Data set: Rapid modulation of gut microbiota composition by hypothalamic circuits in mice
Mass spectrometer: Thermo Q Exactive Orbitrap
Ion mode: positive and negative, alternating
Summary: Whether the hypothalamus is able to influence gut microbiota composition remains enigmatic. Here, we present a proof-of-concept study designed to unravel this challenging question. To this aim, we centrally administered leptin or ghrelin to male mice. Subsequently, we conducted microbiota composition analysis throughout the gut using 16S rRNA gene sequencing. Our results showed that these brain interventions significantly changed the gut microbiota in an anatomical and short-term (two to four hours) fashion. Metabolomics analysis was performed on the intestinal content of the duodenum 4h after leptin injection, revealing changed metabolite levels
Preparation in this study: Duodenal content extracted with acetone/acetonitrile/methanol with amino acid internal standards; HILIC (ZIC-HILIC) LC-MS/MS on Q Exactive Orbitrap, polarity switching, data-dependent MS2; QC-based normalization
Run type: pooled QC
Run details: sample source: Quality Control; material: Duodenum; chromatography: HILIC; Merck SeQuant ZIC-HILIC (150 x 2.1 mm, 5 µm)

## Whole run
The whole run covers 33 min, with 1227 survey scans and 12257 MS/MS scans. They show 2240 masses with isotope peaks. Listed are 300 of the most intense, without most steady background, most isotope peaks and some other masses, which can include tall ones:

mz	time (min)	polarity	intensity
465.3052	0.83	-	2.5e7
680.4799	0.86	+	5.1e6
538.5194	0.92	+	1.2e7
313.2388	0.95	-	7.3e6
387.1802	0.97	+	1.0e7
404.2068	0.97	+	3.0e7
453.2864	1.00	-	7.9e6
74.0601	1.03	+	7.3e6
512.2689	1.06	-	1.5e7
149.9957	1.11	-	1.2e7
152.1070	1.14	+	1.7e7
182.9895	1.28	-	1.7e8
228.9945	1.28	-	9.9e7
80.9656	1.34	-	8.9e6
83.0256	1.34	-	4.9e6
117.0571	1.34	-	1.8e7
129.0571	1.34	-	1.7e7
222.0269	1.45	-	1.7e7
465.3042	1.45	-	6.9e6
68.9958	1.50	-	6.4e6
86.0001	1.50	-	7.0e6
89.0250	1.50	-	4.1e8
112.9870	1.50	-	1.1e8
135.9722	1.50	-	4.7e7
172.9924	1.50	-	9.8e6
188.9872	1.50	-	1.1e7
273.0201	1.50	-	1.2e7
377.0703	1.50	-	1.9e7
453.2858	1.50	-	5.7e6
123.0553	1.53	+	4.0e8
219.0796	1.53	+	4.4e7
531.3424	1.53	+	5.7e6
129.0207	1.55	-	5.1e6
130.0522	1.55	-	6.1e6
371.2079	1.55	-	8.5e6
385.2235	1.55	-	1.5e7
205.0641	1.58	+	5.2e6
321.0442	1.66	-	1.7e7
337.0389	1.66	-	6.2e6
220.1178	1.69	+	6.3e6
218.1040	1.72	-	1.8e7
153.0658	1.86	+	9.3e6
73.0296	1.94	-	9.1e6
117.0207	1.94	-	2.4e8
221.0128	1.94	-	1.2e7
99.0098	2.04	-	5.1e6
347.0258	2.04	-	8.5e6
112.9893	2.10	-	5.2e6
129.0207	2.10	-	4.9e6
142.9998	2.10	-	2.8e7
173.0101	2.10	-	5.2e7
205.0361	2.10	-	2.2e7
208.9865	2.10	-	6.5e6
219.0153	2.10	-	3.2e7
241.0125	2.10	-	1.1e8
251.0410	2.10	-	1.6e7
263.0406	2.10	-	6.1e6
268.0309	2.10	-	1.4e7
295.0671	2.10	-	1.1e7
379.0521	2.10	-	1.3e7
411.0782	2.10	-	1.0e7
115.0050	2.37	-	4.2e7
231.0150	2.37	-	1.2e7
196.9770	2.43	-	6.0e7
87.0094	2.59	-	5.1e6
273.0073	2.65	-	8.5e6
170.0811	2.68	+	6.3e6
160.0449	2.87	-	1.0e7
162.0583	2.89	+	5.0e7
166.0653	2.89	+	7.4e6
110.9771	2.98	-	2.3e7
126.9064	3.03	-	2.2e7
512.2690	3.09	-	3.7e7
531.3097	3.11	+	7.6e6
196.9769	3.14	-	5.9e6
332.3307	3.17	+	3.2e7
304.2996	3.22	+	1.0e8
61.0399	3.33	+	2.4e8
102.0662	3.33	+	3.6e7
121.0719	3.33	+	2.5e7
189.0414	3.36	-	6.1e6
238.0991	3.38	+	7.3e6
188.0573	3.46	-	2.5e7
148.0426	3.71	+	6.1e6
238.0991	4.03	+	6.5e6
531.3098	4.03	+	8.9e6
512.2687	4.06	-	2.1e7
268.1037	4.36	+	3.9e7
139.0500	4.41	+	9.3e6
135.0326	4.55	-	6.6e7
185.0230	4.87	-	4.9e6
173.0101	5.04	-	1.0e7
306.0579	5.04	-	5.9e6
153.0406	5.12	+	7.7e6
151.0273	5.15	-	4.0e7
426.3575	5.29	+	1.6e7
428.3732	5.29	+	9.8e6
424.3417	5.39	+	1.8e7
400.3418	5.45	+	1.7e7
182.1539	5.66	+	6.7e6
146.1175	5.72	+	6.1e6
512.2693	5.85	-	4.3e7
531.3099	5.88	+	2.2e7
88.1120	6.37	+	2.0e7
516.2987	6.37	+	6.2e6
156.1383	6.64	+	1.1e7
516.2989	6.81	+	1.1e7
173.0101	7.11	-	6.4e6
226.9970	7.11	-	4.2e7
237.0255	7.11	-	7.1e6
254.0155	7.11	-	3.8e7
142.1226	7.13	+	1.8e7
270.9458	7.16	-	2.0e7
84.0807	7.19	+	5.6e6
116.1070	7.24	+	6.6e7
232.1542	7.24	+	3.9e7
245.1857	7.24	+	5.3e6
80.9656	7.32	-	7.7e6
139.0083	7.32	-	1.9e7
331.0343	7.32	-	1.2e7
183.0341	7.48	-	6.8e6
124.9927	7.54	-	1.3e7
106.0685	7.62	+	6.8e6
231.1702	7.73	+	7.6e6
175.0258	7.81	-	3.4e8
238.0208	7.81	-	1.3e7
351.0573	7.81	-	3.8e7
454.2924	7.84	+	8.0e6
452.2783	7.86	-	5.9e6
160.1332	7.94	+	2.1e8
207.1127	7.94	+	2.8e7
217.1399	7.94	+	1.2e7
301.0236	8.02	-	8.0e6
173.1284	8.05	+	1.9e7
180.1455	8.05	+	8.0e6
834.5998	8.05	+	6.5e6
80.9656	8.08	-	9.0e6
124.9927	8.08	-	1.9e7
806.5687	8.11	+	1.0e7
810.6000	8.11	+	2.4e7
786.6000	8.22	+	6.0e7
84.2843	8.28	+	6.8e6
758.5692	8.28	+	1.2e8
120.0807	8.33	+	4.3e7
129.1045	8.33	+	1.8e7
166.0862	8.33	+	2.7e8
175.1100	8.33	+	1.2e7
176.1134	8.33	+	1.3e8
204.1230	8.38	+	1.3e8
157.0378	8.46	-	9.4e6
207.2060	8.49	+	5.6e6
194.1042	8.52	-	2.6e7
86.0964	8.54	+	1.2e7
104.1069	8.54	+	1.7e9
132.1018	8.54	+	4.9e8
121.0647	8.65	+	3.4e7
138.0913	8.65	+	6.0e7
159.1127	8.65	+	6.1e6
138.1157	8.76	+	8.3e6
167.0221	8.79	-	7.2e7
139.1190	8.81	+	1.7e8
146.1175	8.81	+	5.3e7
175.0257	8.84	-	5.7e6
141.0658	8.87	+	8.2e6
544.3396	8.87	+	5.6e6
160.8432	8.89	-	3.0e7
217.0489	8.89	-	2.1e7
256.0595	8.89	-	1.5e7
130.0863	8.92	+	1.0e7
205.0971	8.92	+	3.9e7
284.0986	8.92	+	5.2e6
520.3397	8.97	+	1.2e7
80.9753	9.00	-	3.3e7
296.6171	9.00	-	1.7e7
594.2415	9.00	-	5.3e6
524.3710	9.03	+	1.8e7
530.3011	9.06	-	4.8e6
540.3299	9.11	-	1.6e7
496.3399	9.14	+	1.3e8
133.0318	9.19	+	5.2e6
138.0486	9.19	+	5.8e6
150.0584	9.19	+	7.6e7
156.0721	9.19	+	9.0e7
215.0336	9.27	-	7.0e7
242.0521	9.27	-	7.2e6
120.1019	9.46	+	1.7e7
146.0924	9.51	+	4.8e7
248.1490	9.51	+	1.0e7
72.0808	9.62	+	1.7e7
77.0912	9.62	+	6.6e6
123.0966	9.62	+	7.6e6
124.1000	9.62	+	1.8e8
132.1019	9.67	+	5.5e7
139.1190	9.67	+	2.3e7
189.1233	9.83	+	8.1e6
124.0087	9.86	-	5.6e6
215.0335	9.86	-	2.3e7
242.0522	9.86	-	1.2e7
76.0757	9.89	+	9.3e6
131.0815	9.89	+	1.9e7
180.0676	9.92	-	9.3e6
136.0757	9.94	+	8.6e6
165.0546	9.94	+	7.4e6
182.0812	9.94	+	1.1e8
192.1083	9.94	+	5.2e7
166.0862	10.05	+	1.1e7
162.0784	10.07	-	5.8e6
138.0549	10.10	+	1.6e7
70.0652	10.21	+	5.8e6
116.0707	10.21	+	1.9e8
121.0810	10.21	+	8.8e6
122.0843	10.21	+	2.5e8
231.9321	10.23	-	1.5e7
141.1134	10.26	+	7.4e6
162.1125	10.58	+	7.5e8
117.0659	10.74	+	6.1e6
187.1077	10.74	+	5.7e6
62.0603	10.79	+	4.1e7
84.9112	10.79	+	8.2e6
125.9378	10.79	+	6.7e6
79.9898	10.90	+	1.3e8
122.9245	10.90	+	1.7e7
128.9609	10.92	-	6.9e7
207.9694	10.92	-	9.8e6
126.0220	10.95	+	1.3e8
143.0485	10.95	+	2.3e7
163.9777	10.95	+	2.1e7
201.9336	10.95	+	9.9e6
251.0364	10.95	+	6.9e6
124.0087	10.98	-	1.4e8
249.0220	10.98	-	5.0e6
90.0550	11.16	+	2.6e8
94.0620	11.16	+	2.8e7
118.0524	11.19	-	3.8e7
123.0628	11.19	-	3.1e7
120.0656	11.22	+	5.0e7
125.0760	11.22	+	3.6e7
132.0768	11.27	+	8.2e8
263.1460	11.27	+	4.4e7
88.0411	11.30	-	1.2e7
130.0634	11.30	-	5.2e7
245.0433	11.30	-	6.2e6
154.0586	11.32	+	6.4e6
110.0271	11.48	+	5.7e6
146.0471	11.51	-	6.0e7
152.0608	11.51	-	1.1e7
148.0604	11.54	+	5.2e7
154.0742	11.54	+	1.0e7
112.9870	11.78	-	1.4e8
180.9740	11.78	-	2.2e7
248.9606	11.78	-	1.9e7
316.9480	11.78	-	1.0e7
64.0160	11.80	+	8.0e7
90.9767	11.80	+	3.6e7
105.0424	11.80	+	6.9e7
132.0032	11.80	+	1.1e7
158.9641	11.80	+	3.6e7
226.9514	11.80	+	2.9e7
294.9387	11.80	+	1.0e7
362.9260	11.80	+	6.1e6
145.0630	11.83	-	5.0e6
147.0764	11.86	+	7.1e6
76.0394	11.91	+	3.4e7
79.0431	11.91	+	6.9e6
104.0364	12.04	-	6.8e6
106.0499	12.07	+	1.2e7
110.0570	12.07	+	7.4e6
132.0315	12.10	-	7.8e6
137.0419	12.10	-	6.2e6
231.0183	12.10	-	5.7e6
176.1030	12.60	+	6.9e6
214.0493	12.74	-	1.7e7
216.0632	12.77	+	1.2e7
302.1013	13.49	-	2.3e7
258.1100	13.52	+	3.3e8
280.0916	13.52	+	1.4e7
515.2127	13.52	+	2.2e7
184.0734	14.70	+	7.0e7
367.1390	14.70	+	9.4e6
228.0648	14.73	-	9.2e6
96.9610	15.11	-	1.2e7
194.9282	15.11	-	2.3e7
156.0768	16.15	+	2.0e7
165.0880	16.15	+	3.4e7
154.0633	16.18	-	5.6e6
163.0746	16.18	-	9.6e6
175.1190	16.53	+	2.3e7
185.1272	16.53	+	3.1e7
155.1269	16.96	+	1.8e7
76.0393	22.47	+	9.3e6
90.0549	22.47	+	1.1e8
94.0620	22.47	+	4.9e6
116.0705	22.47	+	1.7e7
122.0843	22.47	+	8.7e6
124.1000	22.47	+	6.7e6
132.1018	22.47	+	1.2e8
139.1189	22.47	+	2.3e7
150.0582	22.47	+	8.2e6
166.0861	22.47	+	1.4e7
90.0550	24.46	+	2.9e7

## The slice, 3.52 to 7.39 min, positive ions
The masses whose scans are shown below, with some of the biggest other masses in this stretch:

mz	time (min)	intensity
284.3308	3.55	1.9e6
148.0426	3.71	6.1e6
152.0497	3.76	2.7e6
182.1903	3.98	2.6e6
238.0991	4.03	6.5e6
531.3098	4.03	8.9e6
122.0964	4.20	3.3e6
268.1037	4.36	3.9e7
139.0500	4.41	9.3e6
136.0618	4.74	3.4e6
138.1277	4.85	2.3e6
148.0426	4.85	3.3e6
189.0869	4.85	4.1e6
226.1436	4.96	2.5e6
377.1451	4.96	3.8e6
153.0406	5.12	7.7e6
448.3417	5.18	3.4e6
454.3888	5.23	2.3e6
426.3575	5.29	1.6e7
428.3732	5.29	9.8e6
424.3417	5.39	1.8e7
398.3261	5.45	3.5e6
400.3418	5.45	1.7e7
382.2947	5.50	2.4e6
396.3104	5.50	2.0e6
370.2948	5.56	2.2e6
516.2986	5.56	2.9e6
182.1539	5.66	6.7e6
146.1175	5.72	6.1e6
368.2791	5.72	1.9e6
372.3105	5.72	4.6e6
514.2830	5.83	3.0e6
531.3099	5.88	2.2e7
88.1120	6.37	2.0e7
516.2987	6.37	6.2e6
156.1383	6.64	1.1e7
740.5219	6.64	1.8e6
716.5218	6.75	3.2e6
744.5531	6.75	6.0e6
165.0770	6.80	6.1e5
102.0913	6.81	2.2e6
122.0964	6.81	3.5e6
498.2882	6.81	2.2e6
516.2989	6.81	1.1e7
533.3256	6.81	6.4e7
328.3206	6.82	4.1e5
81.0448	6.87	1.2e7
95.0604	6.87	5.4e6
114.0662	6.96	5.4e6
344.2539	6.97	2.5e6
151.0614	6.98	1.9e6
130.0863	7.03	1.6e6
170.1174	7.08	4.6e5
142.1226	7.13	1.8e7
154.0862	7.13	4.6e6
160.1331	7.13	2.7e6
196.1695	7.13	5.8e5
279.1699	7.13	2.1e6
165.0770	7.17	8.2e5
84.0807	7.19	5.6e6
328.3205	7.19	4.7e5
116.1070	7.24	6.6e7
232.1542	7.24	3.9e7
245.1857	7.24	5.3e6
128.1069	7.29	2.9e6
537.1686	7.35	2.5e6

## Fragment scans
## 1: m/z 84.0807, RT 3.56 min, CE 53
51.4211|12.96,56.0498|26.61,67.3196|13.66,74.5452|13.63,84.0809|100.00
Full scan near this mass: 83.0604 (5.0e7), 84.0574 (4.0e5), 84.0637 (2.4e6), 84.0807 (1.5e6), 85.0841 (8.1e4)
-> Composition C5H10N+; not identified further. This scan alone may not settle the call. The spectrum may be mixed.

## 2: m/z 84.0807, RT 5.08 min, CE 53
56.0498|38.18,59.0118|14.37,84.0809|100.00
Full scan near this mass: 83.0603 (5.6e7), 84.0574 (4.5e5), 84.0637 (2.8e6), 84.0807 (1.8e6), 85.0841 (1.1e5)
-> C5H10N+; most likely C5H9N as [M+H]+. No structure assigned. The spectrum may be mixed.
Fragment ions: m/z 56.0498 C3H6N+ (C2H4 lost); m/z 84.0809 C5H10N+ (precursor)
Structure candidates for C5H9N [M+H]+, most likely first: Pentanenitrile, CCCCC#N: 0.16; 2-Methylbutyronitrile, CCC(C)C#N: 0.06; not listed: 0.78

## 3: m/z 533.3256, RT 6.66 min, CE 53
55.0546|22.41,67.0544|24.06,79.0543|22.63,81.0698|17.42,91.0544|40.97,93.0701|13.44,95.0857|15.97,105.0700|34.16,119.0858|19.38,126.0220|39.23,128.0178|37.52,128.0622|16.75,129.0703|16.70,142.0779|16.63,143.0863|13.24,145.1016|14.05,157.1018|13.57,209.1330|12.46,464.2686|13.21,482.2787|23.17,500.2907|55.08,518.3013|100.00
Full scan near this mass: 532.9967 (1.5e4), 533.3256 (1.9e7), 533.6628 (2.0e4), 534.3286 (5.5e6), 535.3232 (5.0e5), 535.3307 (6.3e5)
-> Tentatively Taurocholic acid, CC(CCC(=O)NCCS(=O)(=O)O)C1CCC2C3C(O)CC4CC(O)CCC4(C)C3CC(O)C12C or a related isomer (C26H45NO7S, [M+NH4]+).
Fragment ions: m/z 55.0546 C4H7+; m/z 67.0544 C5H7+; m/z 79.0543 C6H7+; m/z 81.0698 C6H9+; m/z 91.0544 C7H7+; m/z 93.0701 C7H9+; m/z 95.0857 C7H11+; m/z 105.0700 C8H9+; m/z 119.0858 C9H11+; m/z 126.0220 C2H8NO3S+; m/z 128.0622 C10H8+•; m/z 129.0703 C10H9+; m/z 142.0779 C11H10+•; m/z 143.0863 C11H11+; m/z 145.1016 C11H13+; m/z 157.1018 C12H13+; m/z 464.2686 C22H42NO7S+ (C4H7N lost); m/z 500.2907 C25H44N2O6S+•; m/z 518.3013 C25H46N2O7S+•

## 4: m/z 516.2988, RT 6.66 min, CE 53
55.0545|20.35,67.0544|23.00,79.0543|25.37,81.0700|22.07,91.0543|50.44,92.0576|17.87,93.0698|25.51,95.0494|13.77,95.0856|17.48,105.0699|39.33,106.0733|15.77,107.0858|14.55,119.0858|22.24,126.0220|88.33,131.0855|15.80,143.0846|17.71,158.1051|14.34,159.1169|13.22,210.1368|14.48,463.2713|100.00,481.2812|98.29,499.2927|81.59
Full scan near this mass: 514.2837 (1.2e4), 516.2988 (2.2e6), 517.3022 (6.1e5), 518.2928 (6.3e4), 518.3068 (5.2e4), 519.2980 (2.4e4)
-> Elutes with scan 3, and the two masses fit one molecule, C26H45NO7S, as [M+NH4]+ there and [M+H]+ here. The ion is then C26H46NO7S+.
Fragment ions: m/z 55.0545 C4H7+; m/z 67.0544 C5H7+; m/z 79.0543 C6H7+; m/z 81.0700 C6H9+; m/z 91.0543 C7H7+; m/z 93.0698 C7H9+; m/z 95.0494 C6H7O+; m/z 95.0856 C7H11+; m/z 105.0699 C8H9+; m/z 107.0858 C8H11+; m/z 119.0858 C9H11+; m/z 126.0220 C2H8NO3S+; m/z 131.0855 C10H11+; m/z 159.1169 C12H15+

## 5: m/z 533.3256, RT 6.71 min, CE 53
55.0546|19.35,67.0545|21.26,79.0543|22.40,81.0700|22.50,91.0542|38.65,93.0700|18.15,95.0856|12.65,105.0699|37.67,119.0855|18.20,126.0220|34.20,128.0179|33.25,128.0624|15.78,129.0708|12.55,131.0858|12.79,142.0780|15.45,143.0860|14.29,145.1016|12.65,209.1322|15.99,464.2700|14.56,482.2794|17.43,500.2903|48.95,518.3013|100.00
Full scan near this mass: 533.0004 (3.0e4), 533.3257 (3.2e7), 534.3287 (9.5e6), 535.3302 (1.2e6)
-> Tentatively Taurocholic acid, CC(CCC(=O)NCCS(=O)(=O)O)C1CCC2C3C(O)CC4CC(O)CCC4(C)C3CC(O)C12C or a related isomer (C26H45NO7S, [M+NH4]+).
Fragment ions: m/z 55.0546 C4H7+; m/z 67.0545 C5H7+; m/z 79.0543 C6H7+; m/z 81.0700 C6H9+; m/z 91.0542 C7H7+; m/z 93.0700 C7H9+; m/z 95.0856 C7H11+; m/z 105.0699 C8H9+; m/z 119.0855 C9H11+; m/z 126.0220 C2H8NO3S+; m/z 128.0624 C10H8+•; m/z 129.0708 C10H9+; m/z 131.0858 C10H11+; m/z 142.0780 C11H10+•; m/z 143.0860 C11H11+; m/z 145.1016 C11H13+; m/z 464.2700 C25H40N2O4S+•; m/z 518.3013 C25H46N2O7S+•

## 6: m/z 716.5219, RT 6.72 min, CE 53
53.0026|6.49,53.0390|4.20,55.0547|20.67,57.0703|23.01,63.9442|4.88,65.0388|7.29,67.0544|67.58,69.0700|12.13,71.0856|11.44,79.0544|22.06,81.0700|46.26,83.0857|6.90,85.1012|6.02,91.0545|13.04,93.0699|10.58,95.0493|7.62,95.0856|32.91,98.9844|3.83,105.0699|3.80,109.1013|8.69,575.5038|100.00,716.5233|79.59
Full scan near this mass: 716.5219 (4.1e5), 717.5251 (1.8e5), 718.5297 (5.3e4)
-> Lipid: PE 34:2 (C39H74NO8P, [M+H]+).
Fragment ions: m/z 53.0026 C3HO+; m/z 53.0390 C4H5+; m/z 55.0547 C4H7+; m/z 57.0703 C4H9+; m/z 65.0388 C5H5+; m/z 67.0544 C5H7+; m/z 69.0700 C5H9+; m/z 71.0856 C5H11+; m/z 79.0544 C6H7+; m/z 81.0700 C6H9+; m/z 83.0857 C6H11+; m/z 85.1012 C6H13+; m/z 91.0545 C7H7+; m/z 93.0699 C7H9+; m/z 95.0493 C6H7O+; m/z 95.0856 C7H11+; m/z 109.1013 C8H13+; m/z 575.5038 C37H67O4+; m/z 716.5233 C39H75NO8P+ (precursor)

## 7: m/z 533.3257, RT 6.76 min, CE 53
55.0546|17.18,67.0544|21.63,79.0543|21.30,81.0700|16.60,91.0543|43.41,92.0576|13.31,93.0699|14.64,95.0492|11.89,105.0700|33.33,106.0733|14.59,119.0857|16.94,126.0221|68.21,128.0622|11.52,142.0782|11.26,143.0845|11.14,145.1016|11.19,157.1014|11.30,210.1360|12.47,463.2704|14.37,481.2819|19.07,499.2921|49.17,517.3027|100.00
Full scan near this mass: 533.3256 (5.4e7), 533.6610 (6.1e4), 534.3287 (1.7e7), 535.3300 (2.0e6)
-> Tentative composition C26H49N2O7S+.
Fragment ions: m/z 55.0546 C4H7+; m/z 67.0544 C5H7+; m/z 79.0543 C6H7+; m/z 81.0700 C6H9+; m/z 91.0543 C7H7+; m/z 93.0699 C7H9+; m/z 95.0492 C6H7O+; m/z 105.0700 C8H9+; m/z 119.0857 C9H11+; m/z 126.0221 C2H8NO3S+; m/z 128.0622 C10H8+•; m/z 142.0782 C11H10+•; m/z 145.1016 C11H13+; m/z 157.1014 C12H13+; m/z 210.1360 C11H18N2O2+•

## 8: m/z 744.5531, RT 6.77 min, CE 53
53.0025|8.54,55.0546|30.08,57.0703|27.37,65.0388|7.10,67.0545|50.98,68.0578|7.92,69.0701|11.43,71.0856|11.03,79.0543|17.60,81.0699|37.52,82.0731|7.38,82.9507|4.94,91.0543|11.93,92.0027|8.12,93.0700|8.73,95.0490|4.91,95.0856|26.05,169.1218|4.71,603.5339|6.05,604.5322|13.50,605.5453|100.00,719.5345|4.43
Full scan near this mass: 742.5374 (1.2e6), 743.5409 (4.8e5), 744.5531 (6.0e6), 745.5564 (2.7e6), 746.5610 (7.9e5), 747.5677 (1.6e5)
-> Composition C41H79NO8P+; not identified further. Class: Glycerophospholipids.
Fragment ions: m/z 53.0025 C3HO+; m/z 55.0546 C4H7+; m/z 57.0703 C4H9+; m/z 65.0388 C5H5+; m/z 67.0545 C5H7+; m/z 69.0701 C5H9+; m/z 71.0856 C5H11+; m/z 79.0543 C6H7+; m/z 81.0699 C6H9+; m/z 91.0543 C7H7+; m/z 93.0700 C7H9+; m/z 95.0490 C6H7O+; m/z 95.0856 C7H11+; m/z 169.1218 C10H17O2+; m/z 603.5339 C39H71O4+; m/z 604.5322 C38H70NO4+

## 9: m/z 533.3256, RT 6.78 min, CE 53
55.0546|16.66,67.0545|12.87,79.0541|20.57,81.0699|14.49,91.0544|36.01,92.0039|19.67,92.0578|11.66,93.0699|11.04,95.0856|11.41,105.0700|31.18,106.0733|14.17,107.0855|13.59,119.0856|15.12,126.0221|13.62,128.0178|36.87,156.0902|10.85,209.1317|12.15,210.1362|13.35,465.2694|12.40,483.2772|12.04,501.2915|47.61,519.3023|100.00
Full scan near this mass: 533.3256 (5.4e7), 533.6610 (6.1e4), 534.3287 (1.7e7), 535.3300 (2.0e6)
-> C26H49N2O7S+; most likely C26H45NO7S as [M+NH4]+. No structure assigned. This ion alone may not settle the call.
Fragment ions: m/z 55.0546 C4H7+; m/z 67.0545 C5H7+; m/z 79.0541 C6H7+; m/z 81.0699 C6H9+; m/z 91.0544 C7H7+; m/z 93.0699 C7H9+; m/z 95.0856 C7H11+; m/z 105.0700 C8H9+; m/z 107.0855 C8H11+; m/z 119.0856 C9H11+; m/z 126.0221 C2H8NO3S+; m/z 209.1317 C8H21N2O2S+; m/z 210.1362 C11H18N2O2+•

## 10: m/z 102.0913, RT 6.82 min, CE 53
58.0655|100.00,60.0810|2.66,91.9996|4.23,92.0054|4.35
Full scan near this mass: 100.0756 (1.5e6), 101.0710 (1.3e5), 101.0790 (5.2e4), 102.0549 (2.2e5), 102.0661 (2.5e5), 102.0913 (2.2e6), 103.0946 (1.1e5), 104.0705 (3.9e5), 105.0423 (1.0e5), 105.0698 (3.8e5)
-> Composition C5H12NO+; not identified further.
Fragment ions: m/z 58.0655 C3H8N+ (C2H4O lost)

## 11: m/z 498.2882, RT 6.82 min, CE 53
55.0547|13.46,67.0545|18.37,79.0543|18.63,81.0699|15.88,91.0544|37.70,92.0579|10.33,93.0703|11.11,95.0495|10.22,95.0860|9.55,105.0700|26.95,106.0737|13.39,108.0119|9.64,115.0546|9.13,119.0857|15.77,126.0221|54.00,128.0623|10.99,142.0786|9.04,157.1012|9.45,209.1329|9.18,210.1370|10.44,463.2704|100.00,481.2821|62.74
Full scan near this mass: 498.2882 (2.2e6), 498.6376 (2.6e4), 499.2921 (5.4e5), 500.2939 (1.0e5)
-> Comes out with scan 3, and the two masses fit one molecule, C26H45NO7S, as [M+NH4]+ there and [M+H-H2O]+ here. The ion is then C26H44NO6S+.
Fragment ions: m/z 55.0547 C4H7+; m/z 67.0545 C5H7+; m/z 79.0543 C6H7+; m/z 81.0699 C6H9+; m/z 91.0544 C7H7+; m/z 93.0703 C7H9+; m/z 95.0495 C6H7O+; m/z 95.0860 C7H11+; m/z 105.0700 C8H9+; m/z 108.0119 C2H6NO2S+; m/z 115.0546 C9H7+; m/z 119.0857 C9H11+; m/z 126.0221 C2H8NO3S+; m/z 128.0623 C10H8+•; m/z 157.1012 C12H13+; m/z 209.1329 C16H17+

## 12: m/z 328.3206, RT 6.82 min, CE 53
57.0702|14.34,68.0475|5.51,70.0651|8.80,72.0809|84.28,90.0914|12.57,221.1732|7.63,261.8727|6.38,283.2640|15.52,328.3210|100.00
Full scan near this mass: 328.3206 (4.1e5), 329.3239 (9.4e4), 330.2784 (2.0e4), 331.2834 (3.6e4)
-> C20H42NO2+; most likely C20H41NO2 as [M+H]+. No structure assigned. Class: Fatty Acyls.
Fragment ions: m/z 57.0702 C4H9+; m/z 70.0651 C4H8N+; m/z 72.0809 C4H10N+; m/z 90.0914 C4H12NO+; m/z 283.2640 C18H35O2+ (C2H7N lost); m/z 328.3210 C20H42NO2+ (precursor)
Structure candidates for C20H41NO2 [M+H]+, most likely first: 2-(dimethylamino)ethyl hexadecanoate, CCCCCCCCCCCCCCCC(=O)OCCN(C)C: 0.16; 1-(dimethylamino)ethyl hexadecanoate, CCCCCCCCCCCCCCCC(=O)OC(C)N(C)C: 0.09; not listed: 0.75

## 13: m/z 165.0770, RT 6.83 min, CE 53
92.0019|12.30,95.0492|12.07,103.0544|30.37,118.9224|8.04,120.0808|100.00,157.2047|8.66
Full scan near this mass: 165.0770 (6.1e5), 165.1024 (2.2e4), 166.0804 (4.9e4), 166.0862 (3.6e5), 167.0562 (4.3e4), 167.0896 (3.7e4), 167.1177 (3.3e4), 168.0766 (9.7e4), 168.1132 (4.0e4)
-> Composition C7H9N4O+; not identified further. This scan alone may not settle the call. Some main peaks are unassigned, so the spectrum may be mixed.

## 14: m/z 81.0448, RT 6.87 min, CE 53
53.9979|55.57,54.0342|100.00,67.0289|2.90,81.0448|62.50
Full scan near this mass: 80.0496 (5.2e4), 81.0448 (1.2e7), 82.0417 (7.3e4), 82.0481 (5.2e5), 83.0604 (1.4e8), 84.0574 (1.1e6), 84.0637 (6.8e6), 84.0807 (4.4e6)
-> C4H5N2+; most likely C4H4N2 as [M+H]+. No structure assigned.
Fragment ions: m/z 54.0342 C3H4N+ (HCN lost); m/z 81.0448 C4H5N2+ (precursor)

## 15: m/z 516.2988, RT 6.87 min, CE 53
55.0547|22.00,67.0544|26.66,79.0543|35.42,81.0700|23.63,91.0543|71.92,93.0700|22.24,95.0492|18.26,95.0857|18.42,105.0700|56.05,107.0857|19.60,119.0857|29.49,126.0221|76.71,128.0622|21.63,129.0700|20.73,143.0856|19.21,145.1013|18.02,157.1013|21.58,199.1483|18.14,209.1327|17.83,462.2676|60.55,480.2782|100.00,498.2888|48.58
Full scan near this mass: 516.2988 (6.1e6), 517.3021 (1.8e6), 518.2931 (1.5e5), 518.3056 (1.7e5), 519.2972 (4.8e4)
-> This mass peaks at the same time as that of scan 3, and the two masses fit one molecule, C26H45NO7S, as [M+NH4]+ there and [M+H]+ here. So this ion is probably C26H46NO7S+.
Fragment ions: m/z 55.0547 C4H7+; m/z 67.0544 C5H7+; m/z 79.0543 C6H7+; m/z 81.0700 C6H9+; m/z 91.0543 C7H7+; m/z 93.0700 C7H9+; m/z 95.0492 C6H7O+; m/z 95.0857 C7H11+; m/z 105.0700 C8H9+; m/z 107.0857 C8H11+; m/z 119.0857 C9H11+; m/z 126.0221 C2H8NO3S+; m/z 128.0622 C10H8+•; m/z 129.0700 C10H9+; m/z 143.0856 C11H11+; m/z 145.1013 C11H13+; m/z 157.1013 C12H13+; m/z 199.1483 C15H19+; m/z 209.1327 C16H17+; m/z 462.2676 C26H40NO4S+ (3 H2O lost); m/z 480.2782 C26H42NO5S+ (2 H2O lost); m/z 498.2888 C26H44NO6S+ (H2O lost)

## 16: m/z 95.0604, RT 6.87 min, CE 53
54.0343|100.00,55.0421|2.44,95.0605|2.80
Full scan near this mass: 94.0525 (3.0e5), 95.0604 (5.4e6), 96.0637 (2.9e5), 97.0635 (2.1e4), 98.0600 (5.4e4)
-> Composition C5H7N2+; not identified further.
Fragment ions: m/z 54.0343 C3H4N+ (C2H3N lost); m/z 95.0605 C5H7N2+ (precursor)

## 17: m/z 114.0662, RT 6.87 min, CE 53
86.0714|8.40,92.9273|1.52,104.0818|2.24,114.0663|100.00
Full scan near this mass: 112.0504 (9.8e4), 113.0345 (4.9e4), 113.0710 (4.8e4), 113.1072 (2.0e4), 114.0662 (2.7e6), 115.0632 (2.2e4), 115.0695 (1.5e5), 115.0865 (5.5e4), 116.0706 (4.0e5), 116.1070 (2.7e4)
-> C4H8N3O+; most likely C4H7N3O as [M+H]+. No structure assigned.
Fragment ions: m/z 86.0714 C3H8N3+ (CO lost); m/z 114.0663 C4H8N3O+ (precursor)
Structure candidates for C4H7N3O [M+H]+, most likely first: Creatinine, CN1CC(=O)NC1=N: 0.16; not listed: 0.84

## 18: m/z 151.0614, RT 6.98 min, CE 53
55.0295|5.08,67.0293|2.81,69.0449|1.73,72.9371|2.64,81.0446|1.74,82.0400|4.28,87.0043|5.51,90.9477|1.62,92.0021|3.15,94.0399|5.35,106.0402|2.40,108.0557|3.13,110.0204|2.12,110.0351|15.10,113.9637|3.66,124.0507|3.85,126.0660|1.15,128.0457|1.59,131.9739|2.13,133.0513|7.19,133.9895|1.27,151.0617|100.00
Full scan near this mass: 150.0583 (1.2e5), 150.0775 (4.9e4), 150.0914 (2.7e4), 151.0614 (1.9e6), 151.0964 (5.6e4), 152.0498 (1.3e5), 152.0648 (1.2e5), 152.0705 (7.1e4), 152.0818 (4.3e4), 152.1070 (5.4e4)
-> Composition C6H7N4O+; not identified further.
Fragment ions: m/z 55.0295 C2H3N2+ (C4H4N2O lost); m/z 67.0293 C3H3N2+ (C3H4N2O lost); m/z 69.0449 C3H5N2+ (C3H2N2O lost); m/z 81.0446 C4H5N2+ (C2H2N2O lost); m/z 82.0400 C3H4N3+ (C3H3NO lost); m/z 94.0399 C4H4N3+ (C2H3NO lost); m/z 106.0402 C5H4N3+ (CH3NO lost); m/z 108.0557 C5H6N3+ (HNCO lost); m/z 110.0351 C4H4N3O+ (C2H3N lost); m/z 124.0507 C5H6N3O+ (HCN lost); m/z 133.0513 C6H5N4+ (H2O lost); m/z 151.0617 C6H7N4O+ (precursor)

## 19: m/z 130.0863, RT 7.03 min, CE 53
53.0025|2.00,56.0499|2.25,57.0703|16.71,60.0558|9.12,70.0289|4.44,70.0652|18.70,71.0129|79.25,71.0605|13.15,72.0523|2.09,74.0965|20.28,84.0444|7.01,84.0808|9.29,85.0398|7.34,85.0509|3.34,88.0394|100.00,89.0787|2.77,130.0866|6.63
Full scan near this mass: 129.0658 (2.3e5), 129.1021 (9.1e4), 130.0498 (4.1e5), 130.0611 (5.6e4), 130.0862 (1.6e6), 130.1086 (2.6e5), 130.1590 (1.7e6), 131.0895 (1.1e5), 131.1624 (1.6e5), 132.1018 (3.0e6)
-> C6H12NO2+; most likely C6H11NO2 as [M+H]+. No structure assigned.
Fragment ions: m/z 57.0703 C4H9+ (C2H3NO2 lost); m/z 70.0289 C3H4NO+ (C3H8O lost); m/z 70.0652 C4H8N+ (C2H4O2 lost); m/z 71.0129 C3H3O2+ (C3H9N lost); m/z 74.0965 C4H12N+ (C2O2 lost); m/z 84.0444 C4H6NO+ (C2H6O lost); m/z 84.0808 C5H10N+ (CH2O2 lost); m/z 88.0394 C3H6NO2+ (C3H6 lost); m/z 130.0866 C6H12NO2+ (precursor)
Structure candidates for C6H11NO2 [M+H]+, most likely first: CC(C)NC(=O)C=CO (in silico): 0.09; 3-propoxyprop-2-enamide, CCCOC=CC(N)=O: 0.03; 3-hydroxy-N-propylprop-2-enamide, CCCNC(=O)C=CO: 0.03; not listed: 0.85

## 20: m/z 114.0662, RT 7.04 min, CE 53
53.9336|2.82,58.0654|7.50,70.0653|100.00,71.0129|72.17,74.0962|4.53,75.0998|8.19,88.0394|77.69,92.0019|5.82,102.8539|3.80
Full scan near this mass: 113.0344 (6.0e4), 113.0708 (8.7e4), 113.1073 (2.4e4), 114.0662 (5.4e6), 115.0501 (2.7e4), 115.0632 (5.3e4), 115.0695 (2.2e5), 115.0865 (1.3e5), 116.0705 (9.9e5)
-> Composition C4H8N3O+; not identified further. This scan alone may not settle the call.

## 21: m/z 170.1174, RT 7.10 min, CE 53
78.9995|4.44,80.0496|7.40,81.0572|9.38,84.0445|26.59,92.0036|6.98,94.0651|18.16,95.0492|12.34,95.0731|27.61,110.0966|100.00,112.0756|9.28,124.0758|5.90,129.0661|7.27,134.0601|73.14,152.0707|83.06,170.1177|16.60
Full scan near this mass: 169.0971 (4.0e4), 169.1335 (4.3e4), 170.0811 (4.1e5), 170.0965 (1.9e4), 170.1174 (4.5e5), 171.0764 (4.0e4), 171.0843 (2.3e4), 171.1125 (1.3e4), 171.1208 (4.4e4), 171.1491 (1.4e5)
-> Composition C9H16NO2+; not identified further.
Fragment ions: m/z 80.0496 C5H6N+ (C4H10O2 lost); m/z 84.0445 C4H6NO+ (C5H10O lost); m/z 94.0651 C6H8N+ (C3H8O2 lost); m/z 95.0492 C6H7O+ (C3H9NO lost); m/z 110.0966 C7H12N+ (C2H4O2 lost); m/z 112.0756 C6H10NO+ (C3H6O lost); m/z 124.0758 C7H10NO+ (C2H6O lost); m/z 170.1177 C9H16NO2+ (precursor)

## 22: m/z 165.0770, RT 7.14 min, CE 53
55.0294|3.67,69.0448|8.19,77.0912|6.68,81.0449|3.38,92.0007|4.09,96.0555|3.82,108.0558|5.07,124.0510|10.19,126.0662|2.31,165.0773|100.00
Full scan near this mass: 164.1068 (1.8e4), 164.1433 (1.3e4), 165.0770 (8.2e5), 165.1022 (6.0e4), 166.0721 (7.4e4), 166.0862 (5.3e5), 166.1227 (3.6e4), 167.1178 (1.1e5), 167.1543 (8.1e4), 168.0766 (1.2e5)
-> Composition C7H9N4O+; not identified further. Class: Imidazopyrimidines.
Fragment ions: m/z 55.0294 C2H3N2+; m/z 69.0448 C3H5N2+ (C4H4N2O lost); m/z 81.0449 C4H5N2+ (C3H4N2O lost); m/z 92.0007 C4N2O+•; m/z 96.0555 C4H6N3+ (C3H3NO lost); m/z 108.0558 C5H6N3+ (C2H3NO lost); m/z 124.0510 C5H6N3O+ (C2H3N lost); m/z 126.0662 C5H8N3O+ (C2HN lost); m/z 165.0773 C7H9N4O+ (precursor)

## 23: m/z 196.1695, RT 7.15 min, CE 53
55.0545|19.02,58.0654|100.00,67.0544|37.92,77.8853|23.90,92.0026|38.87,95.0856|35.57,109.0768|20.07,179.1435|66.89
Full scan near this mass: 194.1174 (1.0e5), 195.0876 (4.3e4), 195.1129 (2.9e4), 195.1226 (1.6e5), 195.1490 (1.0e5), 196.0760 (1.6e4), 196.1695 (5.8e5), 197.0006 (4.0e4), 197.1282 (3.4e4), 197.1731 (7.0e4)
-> Composition C12H22NO+; not identified further.
Fragment ions: m/z 55.0545 C4H7+; m/z 58.0654 C3H8N+; m/z 67.0544 C5H7+; m/z 95.0856 C7H11+; m/z 179.1435 C12H19O+ (NH3 lost)
Structure candidates for C12H21NO [M+H]+, most likely first: Calyxamine B, CC(=O)C=C1CC(C)(C)NC(C)(C)C1: 0.17; Calyxamine A, CC(=O)CC1=CC(C)(C)NC(C)(C)C1: 0.13; not listed: 0.70

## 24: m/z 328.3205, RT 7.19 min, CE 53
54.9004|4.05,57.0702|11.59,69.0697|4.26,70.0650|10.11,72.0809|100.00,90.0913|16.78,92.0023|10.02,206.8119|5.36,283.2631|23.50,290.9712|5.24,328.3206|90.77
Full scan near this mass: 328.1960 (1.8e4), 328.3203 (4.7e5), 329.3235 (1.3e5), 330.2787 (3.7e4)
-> C20H42NO2+; most likely C20H41NO2 as [M+H]+. No structure assigned.
Fragment ions: m/z 57.0702 C4H9+; m/z 69.0697 C5H9+; m/z 70.0650 C4H8N+; m/z 72.0809 C4H10N+; m/z 90.0913 C4H12NO+; m/z 283.2631 C18H35O2+ (C2H7N lost); m/z 328.3206 C20H42NO2+ (precursor)
Structure candidates for C20H41NO2 [M+H]+, most likely first: 2-(dimethylamino)ethyl hexadecanoate, CCCCCCCCCCCCCCCC(=O)OCCN(C)C: 0.16; 1-(dimethylamino)ethyl hexadecanoate, CCCCCCCCCCCCCCCC(=O)OC(C)N(C)C: 0.09; not listed: 0.75

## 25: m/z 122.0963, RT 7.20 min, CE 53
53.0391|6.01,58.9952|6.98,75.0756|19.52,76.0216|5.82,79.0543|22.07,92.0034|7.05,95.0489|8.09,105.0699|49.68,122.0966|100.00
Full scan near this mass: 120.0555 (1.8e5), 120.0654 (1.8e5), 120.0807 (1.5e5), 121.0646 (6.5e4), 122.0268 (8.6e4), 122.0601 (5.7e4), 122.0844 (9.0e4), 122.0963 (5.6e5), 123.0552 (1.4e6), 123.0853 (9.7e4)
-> Composition C8H12N+; not identified further.
Fragment ions: m/z 53.0391 C4H5+ (C4H7N lost); m/z 79.0543 C6H7+ (C2H5N lost); m/z 105.0699 C8H9+ (NH3 lost); m/z 122.0966 C8H12N+ (precursor)

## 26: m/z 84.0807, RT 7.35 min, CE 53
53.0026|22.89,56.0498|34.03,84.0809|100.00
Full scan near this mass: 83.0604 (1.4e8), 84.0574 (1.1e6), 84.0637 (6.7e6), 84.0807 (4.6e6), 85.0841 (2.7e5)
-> Composition C5H10N+; not identified further.
Fragment ions: m/z 56.0498 C3H6N+ (C2H4 lost); m/z 84.0809 C5H10N+ (precursor)
Structure candidates for C5H11NO [M+H-H2O]+, most likely first: Isovaleramide, CC(C)CC(N)=O: 0.20; N-Butylformamide, CCCCNC=O: 0.05; not listed: 0.75

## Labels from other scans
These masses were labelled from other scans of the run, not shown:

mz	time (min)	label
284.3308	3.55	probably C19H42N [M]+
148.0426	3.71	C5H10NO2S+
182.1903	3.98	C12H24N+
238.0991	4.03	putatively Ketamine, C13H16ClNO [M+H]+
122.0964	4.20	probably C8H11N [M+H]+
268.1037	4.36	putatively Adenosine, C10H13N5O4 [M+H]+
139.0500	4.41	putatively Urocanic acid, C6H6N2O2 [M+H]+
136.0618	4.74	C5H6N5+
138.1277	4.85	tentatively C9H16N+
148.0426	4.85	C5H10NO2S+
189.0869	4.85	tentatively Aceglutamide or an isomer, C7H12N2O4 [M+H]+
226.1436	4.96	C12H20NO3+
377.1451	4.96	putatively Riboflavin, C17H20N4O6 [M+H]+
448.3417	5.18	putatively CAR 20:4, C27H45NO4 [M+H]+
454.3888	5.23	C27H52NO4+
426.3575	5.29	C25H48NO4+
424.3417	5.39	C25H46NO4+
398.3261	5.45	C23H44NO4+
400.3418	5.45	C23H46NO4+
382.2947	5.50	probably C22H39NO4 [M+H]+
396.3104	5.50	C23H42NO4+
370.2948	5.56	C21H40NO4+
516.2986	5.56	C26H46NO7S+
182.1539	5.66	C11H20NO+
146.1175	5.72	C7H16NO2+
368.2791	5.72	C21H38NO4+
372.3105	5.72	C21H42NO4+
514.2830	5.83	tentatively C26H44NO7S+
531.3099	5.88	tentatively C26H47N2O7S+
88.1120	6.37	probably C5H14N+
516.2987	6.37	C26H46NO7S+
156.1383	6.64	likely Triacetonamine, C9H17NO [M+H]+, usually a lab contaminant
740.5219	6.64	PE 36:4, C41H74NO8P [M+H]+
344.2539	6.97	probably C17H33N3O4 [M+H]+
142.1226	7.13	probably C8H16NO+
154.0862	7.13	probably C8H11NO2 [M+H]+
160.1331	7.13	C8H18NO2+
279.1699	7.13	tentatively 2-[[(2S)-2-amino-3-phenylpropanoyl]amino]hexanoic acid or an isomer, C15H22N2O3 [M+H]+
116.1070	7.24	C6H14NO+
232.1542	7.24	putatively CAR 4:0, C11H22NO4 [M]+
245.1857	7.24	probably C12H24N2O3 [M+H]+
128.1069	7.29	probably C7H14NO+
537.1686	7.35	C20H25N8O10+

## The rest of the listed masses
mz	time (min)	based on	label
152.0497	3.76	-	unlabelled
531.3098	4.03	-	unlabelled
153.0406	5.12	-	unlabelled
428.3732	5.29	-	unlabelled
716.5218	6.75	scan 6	PE 34:2, C39H74NO8P [M+H]+
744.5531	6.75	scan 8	C41H79NO8P+
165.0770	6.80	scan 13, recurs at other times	probably C7H9N4O+ (the spectrum may be mixed) (perhaps background, or a peak's tail)
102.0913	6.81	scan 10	C5H12NO+
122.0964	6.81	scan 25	C8H12N+
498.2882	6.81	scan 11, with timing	probably [M+H-H2O]+ of the molecule that gives 533.3256 (tentatively Taurocholic acid or an isomer)
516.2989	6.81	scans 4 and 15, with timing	probably [M+H]+ of the molecule that gives 533.3256 (tentatively Taurocholic acid or an isomer)
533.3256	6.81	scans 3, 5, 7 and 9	tentatively Taurocholic acid or an isomer, C26H45NO7S [M+NH4]+
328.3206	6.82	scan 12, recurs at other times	probably C20H41NO2 [M+H]+ (perhaps background, or a peak's tail)
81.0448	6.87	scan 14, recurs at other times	probably C4H4N2 [M+H]+ (perhaps background, or a peak's tail)
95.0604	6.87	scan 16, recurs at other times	C5H7N2+ (perhaps background, or a peak's tail)
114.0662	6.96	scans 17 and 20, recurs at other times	probably C4H7N3O [M+H]+ (perhaps background, or a peak's tail)
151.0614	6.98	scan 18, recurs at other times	C6H7N4O+ (perhaps background, or a peak's tail)
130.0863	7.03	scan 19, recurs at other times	probably C6H11NO2 [M+H]+ (perhaps background, or a peak's tail)
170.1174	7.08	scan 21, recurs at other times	C9H16NO2+ (perhaps background, or a peak's tail)
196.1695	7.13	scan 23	C12H22NO+
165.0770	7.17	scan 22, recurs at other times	C7H9N4O+ (perhaps background, or a peak's tail)
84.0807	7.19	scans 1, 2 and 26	probably C5H9N [M+H]+ (the spectrum may be mixed)
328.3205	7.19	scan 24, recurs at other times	probably C20H41NO2 [M+H]+ (perhaps background, or a peak's tail)

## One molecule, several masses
- At 6.81 min, 3 masses probably come from one molecule, tentatively Taurocholic acid or an isomer (C26H45NO7S): 533.3256 [M+NH4]+, 516.2989 [M+H]+ and 498.2882 [M+H-H2O]+.